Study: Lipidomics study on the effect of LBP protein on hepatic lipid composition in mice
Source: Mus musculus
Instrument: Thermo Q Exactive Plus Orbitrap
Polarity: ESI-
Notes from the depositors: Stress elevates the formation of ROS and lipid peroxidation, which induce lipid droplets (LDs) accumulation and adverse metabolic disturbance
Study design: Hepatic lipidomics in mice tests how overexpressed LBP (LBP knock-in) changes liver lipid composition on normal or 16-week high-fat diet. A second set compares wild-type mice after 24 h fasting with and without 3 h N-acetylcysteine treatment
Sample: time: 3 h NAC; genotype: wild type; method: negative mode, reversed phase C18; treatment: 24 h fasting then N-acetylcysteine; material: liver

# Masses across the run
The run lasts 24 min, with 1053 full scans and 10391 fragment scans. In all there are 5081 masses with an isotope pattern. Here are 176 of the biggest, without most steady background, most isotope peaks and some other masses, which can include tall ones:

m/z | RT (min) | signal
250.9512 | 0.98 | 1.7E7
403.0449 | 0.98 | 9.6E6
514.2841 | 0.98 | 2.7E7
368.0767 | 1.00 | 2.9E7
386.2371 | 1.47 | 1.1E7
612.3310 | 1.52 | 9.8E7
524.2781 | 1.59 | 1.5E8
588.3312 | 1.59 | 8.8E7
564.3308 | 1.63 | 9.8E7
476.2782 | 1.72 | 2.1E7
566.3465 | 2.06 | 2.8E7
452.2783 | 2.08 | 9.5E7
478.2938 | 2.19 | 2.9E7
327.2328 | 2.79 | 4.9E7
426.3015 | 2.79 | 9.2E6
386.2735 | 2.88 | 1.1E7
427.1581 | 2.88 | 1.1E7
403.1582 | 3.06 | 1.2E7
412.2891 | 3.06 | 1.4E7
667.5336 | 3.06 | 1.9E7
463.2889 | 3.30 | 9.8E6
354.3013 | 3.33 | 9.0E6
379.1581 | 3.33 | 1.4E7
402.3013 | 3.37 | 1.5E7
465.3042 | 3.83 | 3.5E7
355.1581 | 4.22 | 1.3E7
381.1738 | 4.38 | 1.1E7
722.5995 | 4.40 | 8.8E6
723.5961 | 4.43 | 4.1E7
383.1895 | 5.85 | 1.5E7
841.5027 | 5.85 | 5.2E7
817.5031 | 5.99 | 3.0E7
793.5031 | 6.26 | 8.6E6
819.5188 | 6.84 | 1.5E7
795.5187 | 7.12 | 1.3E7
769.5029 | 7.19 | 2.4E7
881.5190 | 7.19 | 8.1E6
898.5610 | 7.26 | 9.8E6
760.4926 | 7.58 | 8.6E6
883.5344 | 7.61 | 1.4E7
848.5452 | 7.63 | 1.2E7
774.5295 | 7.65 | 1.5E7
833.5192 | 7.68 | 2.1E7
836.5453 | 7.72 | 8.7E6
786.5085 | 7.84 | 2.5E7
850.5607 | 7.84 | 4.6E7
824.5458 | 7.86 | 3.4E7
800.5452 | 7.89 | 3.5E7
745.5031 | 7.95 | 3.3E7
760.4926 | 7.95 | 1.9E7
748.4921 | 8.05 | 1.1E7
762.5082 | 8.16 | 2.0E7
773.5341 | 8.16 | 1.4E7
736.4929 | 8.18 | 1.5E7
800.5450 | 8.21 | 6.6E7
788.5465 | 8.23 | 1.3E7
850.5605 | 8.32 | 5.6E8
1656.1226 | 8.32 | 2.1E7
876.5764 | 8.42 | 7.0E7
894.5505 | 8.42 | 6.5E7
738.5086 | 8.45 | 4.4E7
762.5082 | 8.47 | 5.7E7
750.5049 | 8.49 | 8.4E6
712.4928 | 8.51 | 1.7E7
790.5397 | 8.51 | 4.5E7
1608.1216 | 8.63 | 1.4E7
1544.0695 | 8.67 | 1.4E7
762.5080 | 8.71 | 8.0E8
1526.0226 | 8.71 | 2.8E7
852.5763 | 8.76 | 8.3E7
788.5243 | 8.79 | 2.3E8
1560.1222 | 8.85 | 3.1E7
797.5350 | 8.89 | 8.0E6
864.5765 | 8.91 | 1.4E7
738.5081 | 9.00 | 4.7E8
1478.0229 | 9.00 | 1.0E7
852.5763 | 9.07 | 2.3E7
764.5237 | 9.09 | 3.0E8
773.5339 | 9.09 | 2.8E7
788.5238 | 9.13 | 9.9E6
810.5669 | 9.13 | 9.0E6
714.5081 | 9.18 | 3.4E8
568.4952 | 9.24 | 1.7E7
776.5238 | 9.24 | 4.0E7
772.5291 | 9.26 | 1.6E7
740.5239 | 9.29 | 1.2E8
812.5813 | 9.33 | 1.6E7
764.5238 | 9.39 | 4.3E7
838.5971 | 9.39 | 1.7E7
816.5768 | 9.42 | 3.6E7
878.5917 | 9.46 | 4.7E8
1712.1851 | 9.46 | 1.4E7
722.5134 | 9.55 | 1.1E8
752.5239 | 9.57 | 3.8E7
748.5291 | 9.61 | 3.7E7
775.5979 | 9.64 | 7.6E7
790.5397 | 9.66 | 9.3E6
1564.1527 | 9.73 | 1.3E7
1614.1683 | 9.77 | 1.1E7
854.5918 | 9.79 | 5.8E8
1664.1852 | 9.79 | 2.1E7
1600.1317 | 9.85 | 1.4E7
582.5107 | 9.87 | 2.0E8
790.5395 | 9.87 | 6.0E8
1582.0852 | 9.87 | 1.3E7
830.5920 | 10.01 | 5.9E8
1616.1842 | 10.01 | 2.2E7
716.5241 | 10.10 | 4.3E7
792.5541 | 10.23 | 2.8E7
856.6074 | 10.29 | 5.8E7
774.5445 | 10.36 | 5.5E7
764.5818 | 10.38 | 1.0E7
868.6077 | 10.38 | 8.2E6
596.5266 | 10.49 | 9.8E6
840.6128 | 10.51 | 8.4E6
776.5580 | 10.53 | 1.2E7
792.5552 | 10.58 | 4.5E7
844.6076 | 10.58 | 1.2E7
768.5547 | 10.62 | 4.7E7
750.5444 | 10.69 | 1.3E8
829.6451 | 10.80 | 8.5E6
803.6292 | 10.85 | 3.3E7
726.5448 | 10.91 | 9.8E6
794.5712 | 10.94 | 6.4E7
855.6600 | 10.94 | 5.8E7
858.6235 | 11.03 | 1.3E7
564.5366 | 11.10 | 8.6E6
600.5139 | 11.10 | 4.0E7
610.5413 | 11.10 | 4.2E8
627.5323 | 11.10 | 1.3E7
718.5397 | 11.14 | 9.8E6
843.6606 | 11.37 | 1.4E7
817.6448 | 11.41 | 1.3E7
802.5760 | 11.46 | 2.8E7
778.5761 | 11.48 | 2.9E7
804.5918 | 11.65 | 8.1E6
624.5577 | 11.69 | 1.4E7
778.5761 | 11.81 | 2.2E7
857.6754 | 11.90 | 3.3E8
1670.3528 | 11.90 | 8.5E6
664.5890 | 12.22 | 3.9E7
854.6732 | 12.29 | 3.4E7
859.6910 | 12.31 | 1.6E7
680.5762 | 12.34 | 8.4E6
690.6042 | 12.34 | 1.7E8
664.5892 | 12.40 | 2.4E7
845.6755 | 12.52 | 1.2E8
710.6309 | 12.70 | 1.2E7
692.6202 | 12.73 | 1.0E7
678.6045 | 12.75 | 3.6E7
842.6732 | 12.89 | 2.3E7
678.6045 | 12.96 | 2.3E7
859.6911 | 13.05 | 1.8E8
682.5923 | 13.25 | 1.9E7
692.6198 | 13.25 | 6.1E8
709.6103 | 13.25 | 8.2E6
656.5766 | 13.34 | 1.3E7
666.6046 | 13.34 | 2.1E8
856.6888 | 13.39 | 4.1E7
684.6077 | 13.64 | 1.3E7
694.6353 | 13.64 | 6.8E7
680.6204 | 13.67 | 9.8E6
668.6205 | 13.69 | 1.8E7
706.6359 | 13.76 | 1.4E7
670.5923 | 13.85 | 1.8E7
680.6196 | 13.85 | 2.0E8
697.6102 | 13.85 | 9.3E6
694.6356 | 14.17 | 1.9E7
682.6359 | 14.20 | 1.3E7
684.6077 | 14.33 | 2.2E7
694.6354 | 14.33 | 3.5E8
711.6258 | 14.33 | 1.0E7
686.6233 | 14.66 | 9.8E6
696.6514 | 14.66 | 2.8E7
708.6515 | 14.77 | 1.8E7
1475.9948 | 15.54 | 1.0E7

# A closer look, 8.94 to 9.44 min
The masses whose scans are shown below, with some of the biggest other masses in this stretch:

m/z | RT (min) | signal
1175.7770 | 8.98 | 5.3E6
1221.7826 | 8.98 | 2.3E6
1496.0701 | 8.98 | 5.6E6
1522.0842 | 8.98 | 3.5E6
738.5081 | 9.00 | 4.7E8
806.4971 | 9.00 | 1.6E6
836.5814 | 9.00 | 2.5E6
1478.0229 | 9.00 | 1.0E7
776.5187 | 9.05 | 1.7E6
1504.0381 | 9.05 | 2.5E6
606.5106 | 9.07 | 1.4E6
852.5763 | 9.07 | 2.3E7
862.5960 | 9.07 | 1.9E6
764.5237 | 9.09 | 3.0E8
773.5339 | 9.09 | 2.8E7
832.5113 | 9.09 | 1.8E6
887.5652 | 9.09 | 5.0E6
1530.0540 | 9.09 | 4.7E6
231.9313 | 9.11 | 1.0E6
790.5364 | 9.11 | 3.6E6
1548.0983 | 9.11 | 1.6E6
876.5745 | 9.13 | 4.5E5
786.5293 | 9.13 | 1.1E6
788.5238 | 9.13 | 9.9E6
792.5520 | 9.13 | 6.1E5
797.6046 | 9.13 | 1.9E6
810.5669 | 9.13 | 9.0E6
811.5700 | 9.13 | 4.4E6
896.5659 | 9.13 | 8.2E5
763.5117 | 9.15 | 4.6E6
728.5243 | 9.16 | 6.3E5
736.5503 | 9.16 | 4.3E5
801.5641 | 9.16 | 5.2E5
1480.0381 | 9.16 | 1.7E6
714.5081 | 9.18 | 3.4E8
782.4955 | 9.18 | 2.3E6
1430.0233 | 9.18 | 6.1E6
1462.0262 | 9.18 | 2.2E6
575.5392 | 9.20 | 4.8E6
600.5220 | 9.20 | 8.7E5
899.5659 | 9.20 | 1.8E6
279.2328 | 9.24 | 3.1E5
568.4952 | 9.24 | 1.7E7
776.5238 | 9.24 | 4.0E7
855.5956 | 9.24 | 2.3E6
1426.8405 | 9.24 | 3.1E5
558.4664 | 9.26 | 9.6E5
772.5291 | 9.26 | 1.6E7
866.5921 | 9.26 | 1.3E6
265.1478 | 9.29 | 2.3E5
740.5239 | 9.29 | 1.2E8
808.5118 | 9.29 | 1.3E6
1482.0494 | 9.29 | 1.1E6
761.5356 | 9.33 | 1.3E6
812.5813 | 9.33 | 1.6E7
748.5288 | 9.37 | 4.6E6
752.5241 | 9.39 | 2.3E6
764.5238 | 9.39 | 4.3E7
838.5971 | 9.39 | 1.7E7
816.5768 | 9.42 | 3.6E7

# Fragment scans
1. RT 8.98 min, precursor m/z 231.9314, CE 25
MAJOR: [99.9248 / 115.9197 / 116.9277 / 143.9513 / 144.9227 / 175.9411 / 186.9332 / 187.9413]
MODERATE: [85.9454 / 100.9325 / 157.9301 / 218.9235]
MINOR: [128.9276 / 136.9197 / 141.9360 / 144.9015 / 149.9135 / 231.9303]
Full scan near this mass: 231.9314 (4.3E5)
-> Likely inorganic or metal-containing ion.

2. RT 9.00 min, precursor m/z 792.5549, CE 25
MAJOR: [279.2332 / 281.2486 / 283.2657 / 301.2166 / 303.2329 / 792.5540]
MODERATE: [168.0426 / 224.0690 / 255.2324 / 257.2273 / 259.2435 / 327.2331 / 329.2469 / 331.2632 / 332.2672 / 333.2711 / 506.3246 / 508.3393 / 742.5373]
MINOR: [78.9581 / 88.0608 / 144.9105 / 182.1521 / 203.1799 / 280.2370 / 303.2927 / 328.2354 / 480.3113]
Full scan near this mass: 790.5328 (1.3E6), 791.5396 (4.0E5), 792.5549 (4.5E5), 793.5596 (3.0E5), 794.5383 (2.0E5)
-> Tentatively PE-NMe2(20:4(8Z,11Z,14Z,17Z)/18:1(11Z)), CCC=CCC=CCC=CCC=CCCCCCCC(=O)OCC(COP(=O)(O)OCCN(C)C)OC(=O)CCCCCCCCCC=CCCCCCC or a related isomer (C45H80NO8P, [M-H]-). Class: Glycerophospholipids.
Chance of each structure for C45H80NO8P [M-H]-: PE-NMe2(20:4(8Z,11Z,14Z,17Z)/18:1(11Z)), CCC=CCC=CCC=CCC=CCCCCCCC(=O)OCC(COP(=O)(O)OCCN(C)C)OC(=O)CCCCCCCCCC=CCCCCCC: 0.09; PE-NMe2(18:1(11Z)/20:4(8Z,11Z,14Z,17Z)), CCC=CCC=CCC=CCC=CCCCCCCC(=O)OC(COC(=O)CCCCCCCCCC=CCCCCCC)COP(=O)(O)OCCN(C)C: 0.08; not listed: 0.83
Fragment ions: 792.5540 precursor; 742.5373 C41H77NO8P- (loss of C4H2); 508.3393 C25H51NO7P-; 506.3246 C25H49NO7P-; 331.2632 C22H35O2-; 327.2331 C22H31O2-; 303.2329 C20H31O2-; 301.2166 C20H29O2-; 281.2486 C18H33O2-; 279.2332 C18H31O2-; 259.2435 C19H31-; 257.2273 C19H29-; 255.2324 C16H31O2-; 224.0690 C7H15NO5P-; 168.0426 C4H11NO4P-

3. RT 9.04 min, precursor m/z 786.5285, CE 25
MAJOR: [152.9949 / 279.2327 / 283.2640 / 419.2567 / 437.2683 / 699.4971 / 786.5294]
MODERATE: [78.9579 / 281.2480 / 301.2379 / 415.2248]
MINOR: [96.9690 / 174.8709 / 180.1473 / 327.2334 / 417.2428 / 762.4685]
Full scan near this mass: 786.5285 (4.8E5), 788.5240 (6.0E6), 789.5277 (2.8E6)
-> phosphatidylserine; PS 18:0_18:2; C42H78NO10P; [M-H]-. Chain lengths come from the fragments; sn-positions and double-bond positions are open.
Fragment ions: 786.5294 precursor; 699.4971 C39H72O8P- (loss of C3H5NO2); 437.2683 C21H42O7P-; 419.2567 C21H40O6P-; 415.2248 C21H36O6P-; 301.2379 C17H33O4-; 283.2640 C18H35O2-; 281.2480 C18H33O2-; 279.2327 C18H31O2-; 152.9949 C3H6O5P-

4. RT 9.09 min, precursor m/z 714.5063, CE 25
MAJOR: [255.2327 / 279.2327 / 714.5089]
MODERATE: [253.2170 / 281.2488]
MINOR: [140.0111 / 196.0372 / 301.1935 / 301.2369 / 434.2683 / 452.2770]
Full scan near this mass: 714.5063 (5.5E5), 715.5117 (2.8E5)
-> Level 3: PE 34:2 | C39H74NO8P | [M-H]-.
Fragment ions: 714.5089 precursor; 452.2770 C21H43NO7P-; 281.2488 C18H33O2-; 279.2327 C18H31O2-; 255.2327 C16H31O2-; 253.2170 C16H29O2-

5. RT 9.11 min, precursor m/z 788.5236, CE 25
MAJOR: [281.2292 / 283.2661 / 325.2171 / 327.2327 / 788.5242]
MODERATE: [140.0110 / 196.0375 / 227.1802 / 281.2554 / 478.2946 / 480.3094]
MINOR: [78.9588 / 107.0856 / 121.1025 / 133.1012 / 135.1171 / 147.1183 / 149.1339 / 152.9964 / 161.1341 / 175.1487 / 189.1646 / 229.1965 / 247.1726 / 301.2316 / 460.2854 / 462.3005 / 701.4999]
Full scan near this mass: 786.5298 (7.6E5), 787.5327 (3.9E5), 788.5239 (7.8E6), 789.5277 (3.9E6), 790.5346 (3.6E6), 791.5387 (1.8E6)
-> The ion is C45H75NO8P-.

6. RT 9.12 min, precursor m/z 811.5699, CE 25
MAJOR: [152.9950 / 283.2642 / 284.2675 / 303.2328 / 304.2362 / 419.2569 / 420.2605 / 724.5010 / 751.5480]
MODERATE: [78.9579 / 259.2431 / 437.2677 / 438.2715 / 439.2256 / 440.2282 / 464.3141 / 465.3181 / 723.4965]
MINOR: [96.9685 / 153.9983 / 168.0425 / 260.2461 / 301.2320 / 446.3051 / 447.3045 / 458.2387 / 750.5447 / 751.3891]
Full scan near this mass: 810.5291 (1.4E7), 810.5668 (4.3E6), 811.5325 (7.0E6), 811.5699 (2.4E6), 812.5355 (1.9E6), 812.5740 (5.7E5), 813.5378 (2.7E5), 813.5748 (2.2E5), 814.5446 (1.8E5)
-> The ion is C45H81NO9P-. The selected precursor is its M+1 isotope peak. The spectrum may be mixed.

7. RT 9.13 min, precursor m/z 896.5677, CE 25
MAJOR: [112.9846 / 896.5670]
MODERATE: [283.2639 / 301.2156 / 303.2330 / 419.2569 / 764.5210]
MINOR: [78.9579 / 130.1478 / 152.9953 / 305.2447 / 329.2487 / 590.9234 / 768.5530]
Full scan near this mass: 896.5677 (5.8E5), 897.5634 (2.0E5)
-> Best ion formula, uncertain: C48H83NO12P-. Another ion of the same compound would help confirm this.

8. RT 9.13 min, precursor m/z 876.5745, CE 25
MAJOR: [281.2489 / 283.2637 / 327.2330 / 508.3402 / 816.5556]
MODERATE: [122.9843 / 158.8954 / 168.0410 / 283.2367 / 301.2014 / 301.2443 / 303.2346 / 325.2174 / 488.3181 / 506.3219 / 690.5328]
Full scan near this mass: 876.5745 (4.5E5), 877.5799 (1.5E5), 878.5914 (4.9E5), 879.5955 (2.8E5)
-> phosphatidylcholine; PC 18:1_22:6; C48H82NO8P; [M+HCOO]-. Chain lengths come from the fragments; sn-positions and double-bond positions are open.
Fragment ions: 816.5556 C47H79NO8P- (loss of C2H4O2); 690.5328 C41H72NO7-; 508.3402 C25H51NO7P-; 327.2330 C22H31O2-; 325.2174 C22H29O2-; 301.2014 C16H29O5-; 283.2637 C18H35O2-; 281.2489 C18H33O2-; 122.9843 C2H4O4P-

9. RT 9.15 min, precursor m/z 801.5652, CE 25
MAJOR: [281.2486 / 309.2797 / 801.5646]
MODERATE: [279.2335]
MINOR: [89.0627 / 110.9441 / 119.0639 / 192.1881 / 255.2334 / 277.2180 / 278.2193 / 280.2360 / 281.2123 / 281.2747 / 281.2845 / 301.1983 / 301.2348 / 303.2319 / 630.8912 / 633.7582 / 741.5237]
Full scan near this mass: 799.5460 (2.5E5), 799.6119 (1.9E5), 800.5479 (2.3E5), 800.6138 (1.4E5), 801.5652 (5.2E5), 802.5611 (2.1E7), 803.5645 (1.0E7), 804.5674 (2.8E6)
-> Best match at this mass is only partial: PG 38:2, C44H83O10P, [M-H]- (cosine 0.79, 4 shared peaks).

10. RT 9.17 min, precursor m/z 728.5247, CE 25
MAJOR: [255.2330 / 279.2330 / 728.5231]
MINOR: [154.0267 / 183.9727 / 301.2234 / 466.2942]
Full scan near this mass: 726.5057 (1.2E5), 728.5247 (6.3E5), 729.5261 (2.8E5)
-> Likely formula C40H76NO8P ([M-H]-, ion C40H75NO8P-). Class: Glycerophospholipids.
Chance of each structure for C40H76NO8P [M-H]-: PE-NMe(18:2(9Z,12Z)/16:0), CCCCCC=CCC=CCCCCCCCC(=O)OCC(COP(=O)(O)OCCNC)OC(=O)CCCCCCCCCCCCCCC: 0.09; PE-NMe(16:0/18:2(9Z,12Z)), CCCCCC=CCC=CCCCCCCCC(=O)OC(COC(=O)CCCCCCCCCCCCCCC)COP(=O)(O)OCCNC: 0.09; not listed: 0.82
Fragment ions: 728.5231 precursor; 466.2942 C22H45NO7P-; 279.2330 C18H31O2-; 255.2330 C16H31O2-

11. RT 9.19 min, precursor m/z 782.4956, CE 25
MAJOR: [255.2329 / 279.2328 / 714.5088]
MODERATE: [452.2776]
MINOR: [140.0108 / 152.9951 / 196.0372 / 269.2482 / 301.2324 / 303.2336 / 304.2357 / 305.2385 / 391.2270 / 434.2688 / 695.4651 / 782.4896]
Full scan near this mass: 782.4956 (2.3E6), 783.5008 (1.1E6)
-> Comes out with scan 4, and the two masses fit one molecule, C39H74NO8P, as [M-H]- there and [M-H+HCOONa]- here. Lipid PE 34:2 (C39H74NO8P, [M-H+HCOONa]-); chains and positions are not fixed. Another ion of the same compound would help confirm this.
Fragment ions: 782.4896 precursor; 714.5088 C39H73NO8P- (loss of CHNaO2); 452.2776 C21H43NO7P-; 279.2328 C18H31O2-; 255.2329 C16H31O2-

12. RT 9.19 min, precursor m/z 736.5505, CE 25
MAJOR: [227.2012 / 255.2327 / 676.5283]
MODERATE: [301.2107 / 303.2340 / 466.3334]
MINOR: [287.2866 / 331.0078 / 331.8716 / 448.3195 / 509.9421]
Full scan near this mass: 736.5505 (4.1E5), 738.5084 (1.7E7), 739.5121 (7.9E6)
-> A weak lead: PC O-30:0, C38H78NO7P, [M+HCOO]-.
Fragment ions: 676.5283 C37H75NO7P- (loss of C2H4O2); 448.3195 C23H47NO5P-; 255.2327 C16H31O2-; 227.2012 C14H27O2-

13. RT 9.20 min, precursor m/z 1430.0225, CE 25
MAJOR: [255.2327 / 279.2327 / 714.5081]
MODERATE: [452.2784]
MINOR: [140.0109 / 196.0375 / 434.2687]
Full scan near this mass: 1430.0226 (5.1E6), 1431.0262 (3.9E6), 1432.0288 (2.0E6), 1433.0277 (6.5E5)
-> Appears at about the same time as scan 4, and the two masses fit one molecule, C39H74NO8P, as [M-H]- there and [2M-H]- here. That would make the ion C78H147N2O16P2-.
Fragment ions: 452.2784 C21H43NO7P-; 279.2327 C18H31O2-; 255.2327 C16H31O2-

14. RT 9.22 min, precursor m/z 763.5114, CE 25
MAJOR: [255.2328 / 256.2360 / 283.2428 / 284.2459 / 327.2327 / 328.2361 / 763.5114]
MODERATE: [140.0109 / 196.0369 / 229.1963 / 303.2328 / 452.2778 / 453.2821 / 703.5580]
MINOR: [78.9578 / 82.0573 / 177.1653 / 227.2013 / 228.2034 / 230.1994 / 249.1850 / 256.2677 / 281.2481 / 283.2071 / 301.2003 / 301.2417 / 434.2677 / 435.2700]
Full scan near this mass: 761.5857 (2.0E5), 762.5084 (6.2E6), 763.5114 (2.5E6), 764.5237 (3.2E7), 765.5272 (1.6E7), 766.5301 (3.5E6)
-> The ion is C43H73NO8P-. Class: Glycerophospholipids. The selected precursor is its M+1 isotope peak.

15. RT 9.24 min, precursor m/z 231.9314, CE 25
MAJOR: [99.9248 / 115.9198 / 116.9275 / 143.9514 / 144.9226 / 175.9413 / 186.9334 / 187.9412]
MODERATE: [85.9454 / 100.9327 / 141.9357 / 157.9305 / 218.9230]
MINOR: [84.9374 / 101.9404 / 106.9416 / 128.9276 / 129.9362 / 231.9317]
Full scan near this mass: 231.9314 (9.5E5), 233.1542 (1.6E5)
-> Likely inorganic or metal-containing ion.

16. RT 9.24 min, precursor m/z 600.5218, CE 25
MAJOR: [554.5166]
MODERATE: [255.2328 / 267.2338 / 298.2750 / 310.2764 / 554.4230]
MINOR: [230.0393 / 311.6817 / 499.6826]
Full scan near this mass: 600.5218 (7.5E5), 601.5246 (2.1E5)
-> The ion is C35H70NO6-.

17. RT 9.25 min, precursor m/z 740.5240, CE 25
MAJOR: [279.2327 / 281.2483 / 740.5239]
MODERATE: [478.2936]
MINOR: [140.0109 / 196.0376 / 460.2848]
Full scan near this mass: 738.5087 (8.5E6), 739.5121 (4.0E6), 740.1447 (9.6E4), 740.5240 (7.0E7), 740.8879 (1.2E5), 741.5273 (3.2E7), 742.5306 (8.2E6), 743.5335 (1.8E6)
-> PE 18:1_18:2, C41H76NO8P, [M-H]-; phosphatidylethanolamine by its class-specific fragments. Double-bond positions are not determined.
Fragment ions: 740.5239 precursor; 478.2936 C23H45NO7P-; 281.2483 C18H33O2-; 279.2327 C18H31O2-

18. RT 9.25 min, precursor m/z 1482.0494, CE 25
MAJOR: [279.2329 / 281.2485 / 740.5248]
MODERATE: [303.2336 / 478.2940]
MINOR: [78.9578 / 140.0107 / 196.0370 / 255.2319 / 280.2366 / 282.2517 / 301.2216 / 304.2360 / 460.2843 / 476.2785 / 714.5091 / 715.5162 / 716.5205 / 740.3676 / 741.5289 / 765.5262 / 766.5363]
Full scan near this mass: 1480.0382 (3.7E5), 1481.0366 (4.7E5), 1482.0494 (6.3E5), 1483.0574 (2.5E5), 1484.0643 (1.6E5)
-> Appears at about the same time as scan 17, and together they fit one molecule, C41H76NO8P, as [M-H]- there and [2M-H]- here. Probably PE 36:3, C41H76NO8P, as [2M-H]-. Another ion of the same compound would help confirm this.
Fragment ions: 478.2940 C23H45NO7P-; 303.2336 C20H31O2-; 281.2485 C18H33O2-; 279.2329 C18H31O2-

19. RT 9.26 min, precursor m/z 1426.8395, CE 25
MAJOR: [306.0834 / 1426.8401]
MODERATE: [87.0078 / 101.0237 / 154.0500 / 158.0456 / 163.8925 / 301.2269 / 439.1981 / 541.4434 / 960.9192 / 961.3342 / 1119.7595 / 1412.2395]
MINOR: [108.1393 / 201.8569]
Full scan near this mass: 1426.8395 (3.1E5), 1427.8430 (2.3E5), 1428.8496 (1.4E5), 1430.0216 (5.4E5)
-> Likely formula C69H125N3O27 ([M-H]-, ion C69H124N3O27-). Class: Sphingolipids.
Chance of each structure for C69H125N3O27 [M-H]-: CCCCCCCCCCCCCC=CC(O)C(COC1OC(CO)C(OC2OC(CO)C(OC3OC(CO)C(O)C(O)C3NC(C)=O)C(OC3(C(=O)O)CC(O)C(NC(=O)CO)C(C(O)C(O)CO)O3)C2O)C(O)C1O)NC(=O)CCCCCCCCCCCCCCCCCCC: 0.50; not listed: 0.50
Fragment ions: 1426.8401 precursor; 1119.7595 C56H111O21-; 439.1981 C22H31O9-; 306.0834 C11H16NO9-; 158.0456 C6H8NO4-; 154.0500 C7H8NO3-; 101.0237 C4H5O3-; 87.0078 C3H3O3-

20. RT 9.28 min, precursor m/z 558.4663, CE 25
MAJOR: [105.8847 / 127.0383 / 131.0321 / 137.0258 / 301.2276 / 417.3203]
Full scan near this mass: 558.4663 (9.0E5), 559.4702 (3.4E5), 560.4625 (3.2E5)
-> The ion is C33H65ClNO3-. Another ion of the same compound would help confirm this. Much of the strong signal is not assigned to this ion.

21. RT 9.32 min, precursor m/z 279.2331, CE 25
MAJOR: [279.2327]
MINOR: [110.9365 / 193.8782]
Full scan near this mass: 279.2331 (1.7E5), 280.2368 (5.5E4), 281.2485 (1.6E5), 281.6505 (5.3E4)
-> Best ion formula, uncertain: C18H31O2-. A better scan would help confirm this.

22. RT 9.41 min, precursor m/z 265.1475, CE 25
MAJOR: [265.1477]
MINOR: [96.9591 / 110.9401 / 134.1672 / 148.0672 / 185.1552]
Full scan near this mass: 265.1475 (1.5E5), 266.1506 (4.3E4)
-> Best ion formula, uncertain: C12H25O4S-. A better scan would help confirm this.

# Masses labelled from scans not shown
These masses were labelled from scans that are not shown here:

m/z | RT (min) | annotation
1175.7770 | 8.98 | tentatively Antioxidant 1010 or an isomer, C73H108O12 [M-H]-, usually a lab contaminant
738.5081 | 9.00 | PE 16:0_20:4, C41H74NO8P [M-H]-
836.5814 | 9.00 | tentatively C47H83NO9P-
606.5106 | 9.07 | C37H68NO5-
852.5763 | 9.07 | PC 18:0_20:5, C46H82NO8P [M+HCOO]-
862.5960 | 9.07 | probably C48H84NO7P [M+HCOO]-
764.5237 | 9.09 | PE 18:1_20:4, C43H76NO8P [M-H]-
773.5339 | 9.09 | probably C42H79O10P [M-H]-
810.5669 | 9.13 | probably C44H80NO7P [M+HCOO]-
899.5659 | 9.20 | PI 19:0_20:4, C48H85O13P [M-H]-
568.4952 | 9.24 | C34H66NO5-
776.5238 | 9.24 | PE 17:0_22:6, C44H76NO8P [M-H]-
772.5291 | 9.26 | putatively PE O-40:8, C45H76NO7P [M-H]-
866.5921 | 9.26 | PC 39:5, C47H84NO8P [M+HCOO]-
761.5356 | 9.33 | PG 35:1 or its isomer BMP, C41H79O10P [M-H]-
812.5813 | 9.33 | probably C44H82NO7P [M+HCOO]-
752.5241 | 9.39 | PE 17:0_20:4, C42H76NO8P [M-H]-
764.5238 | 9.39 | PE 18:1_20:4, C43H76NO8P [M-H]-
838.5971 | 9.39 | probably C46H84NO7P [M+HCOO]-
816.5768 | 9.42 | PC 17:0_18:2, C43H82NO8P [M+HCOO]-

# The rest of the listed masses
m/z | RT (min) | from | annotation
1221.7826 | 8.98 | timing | probably [M+HCOO]- of the molecule that gives 1175.7770 (tentatively Antioxidant 1010 or an isomer), usually a lab contaminant
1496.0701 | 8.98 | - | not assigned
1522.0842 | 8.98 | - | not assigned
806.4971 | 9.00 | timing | probably [M-H+HCOONa]- of the molecule that gives 738.5081 (PE 16:0_20:4)
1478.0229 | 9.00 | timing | probably [2M-H]- of the molecule that gives 738.5081 (PE 16:0_20:4)
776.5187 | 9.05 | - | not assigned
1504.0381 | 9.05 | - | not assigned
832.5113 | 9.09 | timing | probably [M-H+HCOONa]- of the molecule that gives 764.5237 (PE 18:1_20:4)
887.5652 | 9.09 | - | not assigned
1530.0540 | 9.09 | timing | probably [2M-H]- of the molecule that gives 764.5237 (PE 18:1_20:4)
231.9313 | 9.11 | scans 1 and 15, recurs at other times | probably an inorganic or metal-containing ion (perhaps background, or a peak's tail)
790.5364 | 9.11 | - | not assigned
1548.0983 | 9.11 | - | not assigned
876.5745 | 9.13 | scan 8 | PC 18:1_22:6, C48H82NO8P [M+HCOO]-
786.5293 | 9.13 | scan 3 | PS 18:0_18:2, C42H78NO10P [M-H]-
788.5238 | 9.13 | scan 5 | probably C45H75NO8P-
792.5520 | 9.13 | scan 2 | tentatively PE-NMe2(20:4(8Z,11Z,14Z,17Z)/18:1(11Z)) or an isomer, C45H80NO8P [M-H]-
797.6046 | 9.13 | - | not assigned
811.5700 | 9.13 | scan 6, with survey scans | probably an isotope peak of 810.5669
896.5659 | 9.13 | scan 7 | tentatively C48H83NO12P-
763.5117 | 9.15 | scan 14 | perhaps an isotope peak of C43H73NO8P-
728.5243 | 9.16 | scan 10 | probably C40H76NO8P [M-H]-
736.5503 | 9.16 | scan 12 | tentatively PC O-30:0, C38H78NO7P [M+HCOO]-
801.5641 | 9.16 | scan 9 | not assigned
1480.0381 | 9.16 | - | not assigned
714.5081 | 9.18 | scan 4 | PE 34:2, C39H74NO8P [M-H]-
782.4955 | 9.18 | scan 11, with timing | probably [M-H+HCOONa]- of the molecule that gives 714.5081 (PE 34:2)
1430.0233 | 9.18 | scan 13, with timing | probably [2M-H]- of the molecule that gives 714.5081 (PE 34:2)
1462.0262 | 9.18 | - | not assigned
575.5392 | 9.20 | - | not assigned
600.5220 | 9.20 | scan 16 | probably C35H70NO6-
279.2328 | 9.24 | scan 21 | tentatively C18H31O2-
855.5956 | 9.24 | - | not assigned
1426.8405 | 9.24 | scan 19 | probably C69H125N3O27 [M-H]-
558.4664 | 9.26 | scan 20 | probably C33H65ClNO3- (the spectrum may be mixed)
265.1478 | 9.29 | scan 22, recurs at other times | tentatively C12H25O4S- (perhaps background, or a peak's tail)
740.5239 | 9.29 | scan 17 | PE 18:1_18:2, C41H76NO8P [M-H]-
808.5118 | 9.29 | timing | probably [M-H+HCOONa]- of the molecule that gives 740.5239 (PE 18:1_18:2)
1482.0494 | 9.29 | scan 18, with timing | probably [2M-H]- of the molecule that gives 740.5239 (PE 18:1_18:2)
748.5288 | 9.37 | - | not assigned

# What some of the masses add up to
- At 8.98 min, 2 masses probably come from one molecule, tentatively Antioxidant 1010 or an isomer (C73H108O12), usually a lab contaminant: 1175.7770 [M-H]- and 1221.7826 [M+HCOO]-.
- At 9.00 min, 3 masses probably come from one molecule, PE 16:0_20:4 (C41H74NO8P): 738.5081 [M-H]-, 806.4971 [M-H+HCOONa]- and 1478.0229 [2M-H]-.
- At 9.09 min, 3 masses probably come from one molecule, PE 18:1_20:4 (C43H76NO8P): 764.5237 [M-H]-, 832.5113 [M-H+HCOONa]- and 1530.0540 [2M-H]-.
- At 9.18 min, 3 masses probably come from one molecule, PE 34:2 (C39H74NO8P): 714.5081 [M-H]-, 782.4955 [M-H+HCOONa]- and 1430.0233 [2M-H]-.
- At 9.29 min, 3 masses probably come from one molecule, PE 18:1_18:2 (C41H76NO8P): 740.5239 [M-H]-, 808.5118 [M-H+HCOONa]- and 1482.0494 [2M-H]-.